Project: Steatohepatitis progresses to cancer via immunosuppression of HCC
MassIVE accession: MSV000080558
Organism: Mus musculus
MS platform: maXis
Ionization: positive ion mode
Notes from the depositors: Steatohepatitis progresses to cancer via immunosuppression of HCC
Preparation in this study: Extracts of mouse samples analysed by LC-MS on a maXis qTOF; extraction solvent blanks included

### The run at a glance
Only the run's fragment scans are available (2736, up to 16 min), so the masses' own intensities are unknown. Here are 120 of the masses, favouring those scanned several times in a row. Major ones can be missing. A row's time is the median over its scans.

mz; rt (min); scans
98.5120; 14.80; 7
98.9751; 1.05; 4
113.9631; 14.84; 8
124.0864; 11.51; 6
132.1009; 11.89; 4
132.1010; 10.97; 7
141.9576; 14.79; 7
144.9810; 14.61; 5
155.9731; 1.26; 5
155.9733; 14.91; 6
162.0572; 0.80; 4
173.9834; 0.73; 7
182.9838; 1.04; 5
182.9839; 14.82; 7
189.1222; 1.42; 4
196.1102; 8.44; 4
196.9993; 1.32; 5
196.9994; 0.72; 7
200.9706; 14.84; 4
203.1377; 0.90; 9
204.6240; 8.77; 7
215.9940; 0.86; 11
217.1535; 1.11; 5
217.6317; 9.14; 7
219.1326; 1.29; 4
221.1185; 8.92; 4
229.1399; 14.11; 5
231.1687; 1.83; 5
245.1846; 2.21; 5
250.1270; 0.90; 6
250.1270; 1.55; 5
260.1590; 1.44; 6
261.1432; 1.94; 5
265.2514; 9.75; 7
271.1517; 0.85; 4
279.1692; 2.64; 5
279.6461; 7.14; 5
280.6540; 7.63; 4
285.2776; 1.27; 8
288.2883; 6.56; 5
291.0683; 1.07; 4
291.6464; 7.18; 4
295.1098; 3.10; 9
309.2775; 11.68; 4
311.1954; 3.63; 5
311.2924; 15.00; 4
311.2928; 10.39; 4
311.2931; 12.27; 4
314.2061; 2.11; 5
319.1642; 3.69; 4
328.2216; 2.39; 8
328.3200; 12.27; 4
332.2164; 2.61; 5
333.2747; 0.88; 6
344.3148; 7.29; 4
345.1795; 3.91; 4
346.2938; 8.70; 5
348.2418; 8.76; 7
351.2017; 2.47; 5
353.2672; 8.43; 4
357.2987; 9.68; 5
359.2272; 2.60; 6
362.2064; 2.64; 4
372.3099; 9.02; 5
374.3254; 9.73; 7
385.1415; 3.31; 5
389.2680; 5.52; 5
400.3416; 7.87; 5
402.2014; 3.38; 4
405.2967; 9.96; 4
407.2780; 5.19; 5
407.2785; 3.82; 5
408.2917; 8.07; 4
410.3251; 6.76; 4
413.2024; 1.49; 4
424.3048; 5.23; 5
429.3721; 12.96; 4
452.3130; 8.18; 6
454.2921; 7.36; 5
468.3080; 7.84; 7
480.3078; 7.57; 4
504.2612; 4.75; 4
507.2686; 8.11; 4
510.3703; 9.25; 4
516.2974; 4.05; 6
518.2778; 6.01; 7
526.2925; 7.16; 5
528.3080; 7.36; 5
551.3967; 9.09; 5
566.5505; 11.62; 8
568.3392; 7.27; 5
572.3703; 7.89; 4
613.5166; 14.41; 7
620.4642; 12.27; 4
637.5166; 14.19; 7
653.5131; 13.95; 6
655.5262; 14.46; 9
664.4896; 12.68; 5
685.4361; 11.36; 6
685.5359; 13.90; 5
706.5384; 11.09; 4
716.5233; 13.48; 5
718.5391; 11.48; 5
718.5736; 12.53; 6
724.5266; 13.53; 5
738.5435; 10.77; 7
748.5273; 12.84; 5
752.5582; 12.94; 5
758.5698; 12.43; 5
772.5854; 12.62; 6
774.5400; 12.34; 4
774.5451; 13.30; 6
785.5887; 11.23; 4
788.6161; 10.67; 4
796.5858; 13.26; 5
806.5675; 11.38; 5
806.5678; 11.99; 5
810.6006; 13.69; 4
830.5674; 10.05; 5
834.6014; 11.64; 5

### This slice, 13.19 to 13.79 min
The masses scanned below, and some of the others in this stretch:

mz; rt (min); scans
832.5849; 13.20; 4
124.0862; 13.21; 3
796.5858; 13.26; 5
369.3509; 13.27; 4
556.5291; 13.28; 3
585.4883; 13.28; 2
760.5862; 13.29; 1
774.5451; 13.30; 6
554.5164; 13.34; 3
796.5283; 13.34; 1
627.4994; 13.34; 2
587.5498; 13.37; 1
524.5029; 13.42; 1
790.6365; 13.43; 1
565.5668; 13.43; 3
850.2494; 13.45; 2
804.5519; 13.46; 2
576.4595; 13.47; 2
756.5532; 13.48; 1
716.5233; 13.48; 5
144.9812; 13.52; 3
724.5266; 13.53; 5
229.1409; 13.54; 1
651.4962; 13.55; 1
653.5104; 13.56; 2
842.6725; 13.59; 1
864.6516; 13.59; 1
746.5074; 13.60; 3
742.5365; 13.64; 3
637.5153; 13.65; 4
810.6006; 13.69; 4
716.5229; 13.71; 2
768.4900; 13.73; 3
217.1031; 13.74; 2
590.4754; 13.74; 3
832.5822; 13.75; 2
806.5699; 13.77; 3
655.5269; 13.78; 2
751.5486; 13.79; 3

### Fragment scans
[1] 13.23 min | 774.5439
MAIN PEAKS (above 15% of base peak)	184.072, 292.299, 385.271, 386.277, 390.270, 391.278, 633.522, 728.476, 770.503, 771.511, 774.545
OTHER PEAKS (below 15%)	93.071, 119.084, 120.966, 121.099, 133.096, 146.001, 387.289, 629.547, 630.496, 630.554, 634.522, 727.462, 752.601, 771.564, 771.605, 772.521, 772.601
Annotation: The ion is C45H77NO7P+. Likely class: Glycerophospholipids.
Assigned peaks: m/z 146.001 C4H5NO3P+ | m/z 184.072 C5H15NO4P+ | m/z 292.299 C20H38N+ | m/z 387.289 C25H39O3+ | m/z 629.547 C41H73O4+ | m/z 633.522 C43H69O3+ | m/z 728.476 C43H69O7P+• | m/z 774.545 C45H77NO7P+ (precursor)

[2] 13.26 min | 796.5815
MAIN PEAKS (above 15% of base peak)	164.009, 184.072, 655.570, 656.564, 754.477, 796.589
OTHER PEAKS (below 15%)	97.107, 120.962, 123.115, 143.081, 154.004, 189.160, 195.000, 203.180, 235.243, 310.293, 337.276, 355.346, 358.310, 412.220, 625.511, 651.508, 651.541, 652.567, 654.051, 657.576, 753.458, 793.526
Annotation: Tentative composition C45H83NO8P+. Likely class: Glycerophospholipids.
Assigned peaks: m/z 184.072 C5H15NO4P+ | m/z 203.180 C15H23+ | m/z 235.243 C17H31+ | m/z 358.310 C24H40NO+ | m/z 625.511 C34H74O7P+ | m/z 651.508 C39H72O5P+ | m/z 652.567 C43H74NO3+ | m/z 796.589 C45H83NO8P+ (precursor)

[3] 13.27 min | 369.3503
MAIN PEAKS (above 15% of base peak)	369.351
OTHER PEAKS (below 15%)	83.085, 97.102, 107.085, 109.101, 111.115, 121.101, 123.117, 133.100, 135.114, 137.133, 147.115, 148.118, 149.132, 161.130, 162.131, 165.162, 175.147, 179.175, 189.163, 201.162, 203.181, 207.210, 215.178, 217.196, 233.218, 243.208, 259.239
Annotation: The ion is C27H45+. Likely class: Steroids and steroid derivatives.
Assigned peaks: m/z 83.085 C6H11+ | m/z 107.085 C8H11+ | m/z 109.101 C8H13+ | m/z 121.101 C9H13+ | m/z 123.117 C9H15+ | m/z 133.100 C10H13+ | m/z 137.133 C10H17+ | m/z 149.132 C11H17+ | m/z 165.162 C12H21+ | m/z 175.147 C13H19+ | m/z 189.163 C14H21+ | m/z 201.162 C15H21+ | m/z 207.210 C15H27+ | m/z 215.178 C16H23+ | m/z 243.208 C18H27+ | m/z 259.239 C19H31+ | m/z 369.351 C27H45+ (precursor)

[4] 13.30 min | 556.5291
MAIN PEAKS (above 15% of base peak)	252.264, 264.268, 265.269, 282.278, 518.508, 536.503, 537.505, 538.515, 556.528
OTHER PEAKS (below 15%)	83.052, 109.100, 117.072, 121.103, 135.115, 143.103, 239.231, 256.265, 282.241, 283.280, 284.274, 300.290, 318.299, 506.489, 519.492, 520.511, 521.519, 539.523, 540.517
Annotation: Probably Cer 34:0;O3, C34H69NO4, as [M+H]+.
Assigned peaks: m/z 109.100 C8H13+ | m/z 135.115 C10H15+ | m/z 264.268 C18H34N+ | m/z 282.241 C17H32NO2+ | m/z 282.278 C18H36NO+ | m/z 300.290 C18H38NO2+ | m/z 318.299 C18H40NO3+ | m/z 506.489 C33H64NO2+ | m/z 538.515 C34H68NO3+ | m/z 556.528 C34H70NO4+ (precursor)

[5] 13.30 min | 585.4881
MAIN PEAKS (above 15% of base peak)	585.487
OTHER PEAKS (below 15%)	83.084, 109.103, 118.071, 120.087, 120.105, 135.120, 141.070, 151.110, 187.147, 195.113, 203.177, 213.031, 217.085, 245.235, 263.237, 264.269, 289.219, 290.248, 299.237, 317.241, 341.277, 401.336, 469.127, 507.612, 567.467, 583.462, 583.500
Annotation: Tentative composition C38H65O4+. A better scan would help confirm this.

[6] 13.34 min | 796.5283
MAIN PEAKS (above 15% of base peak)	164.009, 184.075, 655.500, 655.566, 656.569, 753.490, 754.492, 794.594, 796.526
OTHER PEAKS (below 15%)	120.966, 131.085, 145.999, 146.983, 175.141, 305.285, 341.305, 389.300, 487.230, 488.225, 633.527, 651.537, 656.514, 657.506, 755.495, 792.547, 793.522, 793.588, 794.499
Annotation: A weak lead: PE O-40:8, C45H76NO7P, [M+Na]+. Another ion of the same compound would help confirm this.
Assigned peaks: m/z 131.085 C10H11+ | m/z 145.999 C4H5NO3P+ | m/z 146.983 C4H4O4P+ | m/z 184.075 C12H10NO+ | m/z 305.285 C21H37O+ | m/z 341.305 C21H41O3+ | m/z 389.300 C23H42NaO3+ | m/z 655.566 C43H75O4+ | m/z 754.492 C43H72NaO7P+• | m/z 796.526 C45H76NNaO7P+ (precursor)

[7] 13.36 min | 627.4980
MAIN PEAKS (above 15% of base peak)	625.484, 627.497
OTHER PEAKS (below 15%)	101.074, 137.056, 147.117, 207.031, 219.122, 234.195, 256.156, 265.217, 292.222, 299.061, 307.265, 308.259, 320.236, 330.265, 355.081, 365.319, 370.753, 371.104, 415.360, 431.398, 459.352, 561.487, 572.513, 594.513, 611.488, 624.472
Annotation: Tentative composition C40H67O5+. A better scan would help confirm this.

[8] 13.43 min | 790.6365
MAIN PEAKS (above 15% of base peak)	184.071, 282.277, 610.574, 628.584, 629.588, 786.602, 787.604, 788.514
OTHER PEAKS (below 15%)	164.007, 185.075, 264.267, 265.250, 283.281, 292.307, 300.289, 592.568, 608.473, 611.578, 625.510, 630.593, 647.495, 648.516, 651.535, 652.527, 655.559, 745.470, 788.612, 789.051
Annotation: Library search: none. Formula: undetermined. Losses from the precursor: C6H10O5 to 628.584, C6H12O6 to 610.574.

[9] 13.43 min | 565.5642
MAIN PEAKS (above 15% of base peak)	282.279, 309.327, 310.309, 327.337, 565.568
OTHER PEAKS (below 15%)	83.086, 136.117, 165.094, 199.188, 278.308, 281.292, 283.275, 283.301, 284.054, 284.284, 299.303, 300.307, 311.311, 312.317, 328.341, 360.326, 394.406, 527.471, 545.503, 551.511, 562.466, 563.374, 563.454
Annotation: [M+H]+ of C36H72N2O2; a weak lead is N-[2-(hexadecanoylamino)ethyl]octadecanamide, CCCCCCCCCCCCCCCCCC(=O)NCCNC(=O)CCCCCCCCCCCCCCC or something close to it.
Assigned peaks: m/z 281.292 C18H37N2+ | m/z 282.279 C18H36NO+ | m/z 283.275 C17H35N2O+ | m/z 299.303 C18H39N2O+ | m/z 309.327 C20H41N2+ | m/z 310.309 C20H40NO+ | m/z 327.337 C20H43N2O+ | m/z 565.568 C36H73N2O2+ (precursor)

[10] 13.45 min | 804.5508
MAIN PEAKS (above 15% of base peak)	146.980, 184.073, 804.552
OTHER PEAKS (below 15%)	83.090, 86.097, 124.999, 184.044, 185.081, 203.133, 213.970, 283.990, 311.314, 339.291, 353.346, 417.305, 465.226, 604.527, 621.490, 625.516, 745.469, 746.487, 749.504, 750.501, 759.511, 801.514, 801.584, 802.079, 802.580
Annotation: C46H79NO8P+; most likely C46H78NO8P as [M+H]+. No structure assigned. Likely class: Glycerophospholipids.
Assigned peaks: m/z 86.097 C5H12N+ | m/z 124.999 C2H6O4P+ | m/z 184.073 C5H15NO4P+ | m/z 604.527 C38H70NO4+ | m/z 749.504 C43H74O8P+ | m/z 750.501 C42H73NO8P+ | m/z 804.552 C46H79NO8P+ (precursor)

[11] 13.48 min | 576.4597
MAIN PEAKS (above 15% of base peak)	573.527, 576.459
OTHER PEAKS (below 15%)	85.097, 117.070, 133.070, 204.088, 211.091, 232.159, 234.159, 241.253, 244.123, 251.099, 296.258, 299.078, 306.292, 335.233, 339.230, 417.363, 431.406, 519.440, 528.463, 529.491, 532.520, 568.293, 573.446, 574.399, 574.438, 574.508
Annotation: The ion is C33H63NNaO5+. Another ion of the same compound would help confirm this.

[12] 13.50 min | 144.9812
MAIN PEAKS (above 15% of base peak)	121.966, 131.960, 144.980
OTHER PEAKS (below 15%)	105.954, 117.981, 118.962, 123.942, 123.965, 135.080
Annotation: Reads as inorganic or metal-containing ion.

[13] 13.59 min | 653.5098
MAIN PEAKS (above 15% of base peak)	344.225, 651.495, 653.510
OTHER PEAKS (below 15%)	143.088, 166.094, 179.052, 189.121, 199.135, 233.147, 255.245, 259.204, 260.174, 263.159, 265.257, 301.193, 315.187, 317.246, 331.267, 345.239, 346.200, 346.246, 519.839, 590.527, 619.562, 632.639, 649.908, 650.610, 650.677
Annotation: Tentative composition C40H70NaO5+. Another ion of the same compound would help confirm this.

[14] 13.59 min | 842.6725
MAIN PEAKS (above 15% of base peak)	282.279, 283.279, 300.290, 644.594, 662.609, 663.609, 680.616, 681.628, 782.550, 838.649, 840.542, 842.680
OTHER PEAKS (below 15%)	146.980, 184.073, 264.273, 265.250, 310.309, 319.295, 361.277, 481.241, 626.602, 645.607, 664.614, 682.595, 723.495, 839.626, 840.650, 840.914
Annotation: Tentative composition C48H92NO10+.
Assigned peaks: m/z 265.250 C18H33O+ | m/z 282.279 C18H36NO+ | m/z 300.290 C18H38NO2+ | m/z 310.309 C20H40NO+ | m/z 626.602 C39H80NO4+ | m/z 644.594 C42H78NO3+ | m/z 662.609 C42H80NO4+ | m/z 663.609 C46H79O2+ | m/z 680.616 C42H82NO5+ | m/z 682.595 C41H80NO6+

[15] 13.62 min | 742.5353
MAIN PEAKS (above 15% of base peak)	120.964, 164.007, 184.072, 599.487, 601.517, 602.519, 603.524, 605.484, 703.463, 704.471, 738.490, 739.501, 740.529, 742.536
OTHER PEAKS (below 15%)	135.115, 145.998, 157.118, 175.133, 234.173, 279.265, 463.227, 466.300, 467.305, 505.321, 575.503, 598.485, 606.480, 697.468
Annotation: Tentative composition C41H77NO8P+.

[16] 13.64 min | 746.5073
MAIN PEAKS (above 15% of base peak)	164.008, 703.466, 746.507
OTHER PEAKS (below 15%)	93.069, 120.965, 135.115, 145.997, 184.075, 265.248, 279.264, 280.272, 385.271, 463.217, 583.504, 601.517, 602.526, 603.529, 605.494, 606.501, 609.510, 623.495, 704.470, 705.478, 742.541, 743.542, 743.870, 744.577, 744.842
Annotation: Tentative composition C41H74NNaO7P+.
Assigned peaks: m/z 93.069 C7H9+ | m/z 145.997 C2H6NNaO3P+ | m/z 164.008 C2H8NNaO4P+ | m/z 184.075 C12H10NO+ | m/z 265.248 C16H34NaO+ | m/z 279.264 C17H36NaO+ | m/z 463.217 C23H37NaO6P+ | m/z 703.466 C39H69NaO7P+ | m/z 704.470 C39H70NaO7P+• | m/z 746.507 C41H74NNaO7P+ (precursor)

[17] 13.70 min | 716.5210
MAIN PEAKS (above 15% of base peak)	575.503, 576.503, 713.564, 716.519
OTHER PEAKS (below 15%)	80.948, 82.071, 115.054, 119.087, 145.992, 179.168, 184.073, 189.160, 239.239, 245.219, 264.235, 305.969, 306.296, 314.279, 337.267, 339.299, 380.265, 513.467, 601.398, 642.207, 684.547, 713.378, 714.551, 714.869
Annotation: The ion is C39H75NO8P+. Likely class: Glycerophospholipids.
Assigned peaks: m/z 115.054 C9H7+ | m/z 184.073 C5H15NO4P+ | m/z 513.467 C35H61O2+ | m/z 575.503 C37H67O4+ | m/z 716.519 C39H75NO8P+ (precursor)

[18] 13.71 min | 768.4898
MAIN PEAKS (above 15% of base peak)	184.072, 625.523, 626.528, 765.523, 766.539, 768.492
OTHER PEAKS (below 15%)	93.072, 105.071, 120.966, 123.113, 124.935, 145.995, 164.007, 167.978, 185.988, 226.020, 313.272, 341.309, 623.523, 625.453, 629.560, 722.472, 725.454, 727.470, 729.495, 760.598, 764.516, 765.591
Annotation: Tentative composition C45H71NO7P+. A better scan would help confirm this.

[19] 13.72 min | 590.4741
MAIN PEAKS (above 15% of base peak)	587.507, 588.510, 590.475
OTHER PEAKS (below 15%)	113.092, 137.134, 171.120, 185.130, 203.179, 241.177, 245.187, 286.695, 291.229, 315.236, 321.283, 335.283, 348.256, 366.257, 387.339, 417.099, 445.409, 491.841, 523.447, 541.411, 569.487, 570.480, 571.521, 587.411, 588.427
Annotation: Tentative composition C36H64NO5+. A better scan would help confirm this.

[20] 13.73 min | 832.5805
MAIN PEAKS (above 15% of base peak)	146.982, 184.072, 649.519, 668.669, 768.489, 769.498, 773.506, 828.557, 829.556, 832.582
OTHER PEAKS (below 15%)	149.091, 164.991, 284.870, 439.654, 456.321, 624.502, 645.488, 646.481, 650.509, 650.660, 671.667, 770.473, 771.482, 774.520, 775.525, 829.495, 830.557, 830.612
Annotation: The ion is C46H84NNaO8P+. Likely class: Glycerophospholipids. Another ion of the same compound would help confirm this.
Assigned peaks: m/z 146.982 C4H4O4P+ | m/z 164.991 C2H7NaO5P+ | m/z 624.502 C35H72NNaO4P+ | m/z 645.488 C43H65O4+ | m/z 649.519 C43H69O4+ | m/z 773.506 C43H75NaO8P+ | m/z 775.525 C43H77NaO8P+ | m/z 832.582 C46H84NNaO8P+ (precursor)

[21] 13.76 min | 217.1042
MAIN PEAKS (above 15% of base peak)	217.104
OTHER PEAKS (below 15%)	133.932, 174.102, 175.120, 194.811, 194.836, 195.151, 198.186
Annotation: Reads as inorganic or metal-containing ion. A better scan would help confirm this.

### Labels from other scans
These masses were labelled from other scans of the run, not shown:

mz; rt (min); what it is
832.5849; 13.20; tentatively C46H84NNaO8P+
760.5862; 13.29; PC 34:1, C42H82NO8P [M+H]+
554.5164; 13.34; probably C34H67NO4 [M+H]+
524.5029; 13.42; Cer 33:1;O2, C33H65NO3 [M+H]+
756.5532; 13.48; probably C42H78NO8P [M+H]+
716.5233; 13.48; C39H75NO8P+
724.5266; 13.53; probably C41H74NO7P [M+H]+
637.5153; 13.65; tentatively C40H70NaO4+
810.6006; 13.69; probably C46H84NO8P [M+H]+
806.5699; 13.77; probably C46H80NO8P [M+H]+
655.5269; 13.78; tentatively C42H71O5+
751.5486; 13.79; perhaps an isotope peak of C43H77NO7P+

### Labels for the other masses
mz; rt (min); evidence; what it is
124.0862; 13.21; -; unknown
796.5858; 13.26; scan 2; tentatively C45H83NO8P+
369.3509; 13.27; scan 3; C27H45+
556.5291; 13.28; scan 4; likely Cer 34:0;O3, C34H69NO4 [M+H]+
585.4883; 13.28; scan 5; tentatively C38H65O4+
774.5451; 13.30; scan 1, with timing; probably [M+H]+ of the molecule that gives 796.5283 (tentatively PE O-40:8)
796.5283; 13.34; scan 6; tentatively PE O-40:8, C45H76NO7P [M+Na]+
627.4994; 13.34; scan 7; tentatively C40H67O5+
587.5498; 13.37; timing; probably [M+Na]+ of the molecule that gives 565.5668 (tentatively N-[2-(hexadecanoylamino)ethyl]octadecanamide or an isomer), usually a lab contaminant
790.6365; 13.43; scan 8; unknown
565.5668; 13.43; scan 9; tentatively N-[2-(hexadecanoylamino)ethyl]octadecanamide or an isomer, C36H72N2O2 [M+H]+, usually a lab contaminant
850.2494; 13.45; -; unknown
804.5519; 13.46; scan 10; probably C46H78NO8P [M+H]+
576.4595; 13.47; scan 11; probably C33H63NNaO5+
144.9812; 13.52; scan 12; probably an inorganic or metal-containing ion
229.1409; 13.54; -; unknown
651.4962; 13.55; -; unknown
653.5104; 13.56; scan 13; tentatively C40H70NaO5+
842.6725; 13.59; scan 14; tentatively C48H92NO10+
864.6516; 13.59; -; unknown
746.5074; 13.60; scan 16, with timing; probably [M+Na]+ of the molecule that gives 724.5266 (C41H74NO7P)
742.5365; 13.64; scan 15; tentatively C41H77NO8P+
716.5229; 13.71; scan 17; C39H75NO8P+
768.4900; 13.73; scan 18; tentatively C45H71NO7P+
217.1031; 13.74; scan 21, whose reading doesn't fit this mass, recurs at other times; unknown (perhaps background, or a peak's tail)
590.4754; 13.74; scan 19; tentatively C36H64NO5+
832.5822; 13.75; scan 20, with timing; probably [M+Na]+ of the molecule that gives 810.6006 (C46H84NO8P)

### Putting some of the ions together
- At 13.34 min, 2 masses probably come from one molecule, tentatively PE O-40:8 (C45H76NO7P): 796.5283 [M+Na]+ and 774.5451 [M+H]+.
- At 13.43 min, 2 masses probably come from one molecule, tentatively N-[2-(hexadecanoylamino)ethyl]octadecanamide or an isomer (C36H72N2O2), usually a lab contaminant: 565.5668 [M+H]+ and 587.5498 [M+Na]+.
- At 13.53 min, 2 masses probably come from one molecule, C41H74NO7P: 724.5266 [M+H]+ and 746.5074 [M+Na]+.
- At 13.69 min, 2 masses probably come from one molecule, C46H84NO8P: 810.6006 [M+H]+ and 832.5822 [M+Na]+.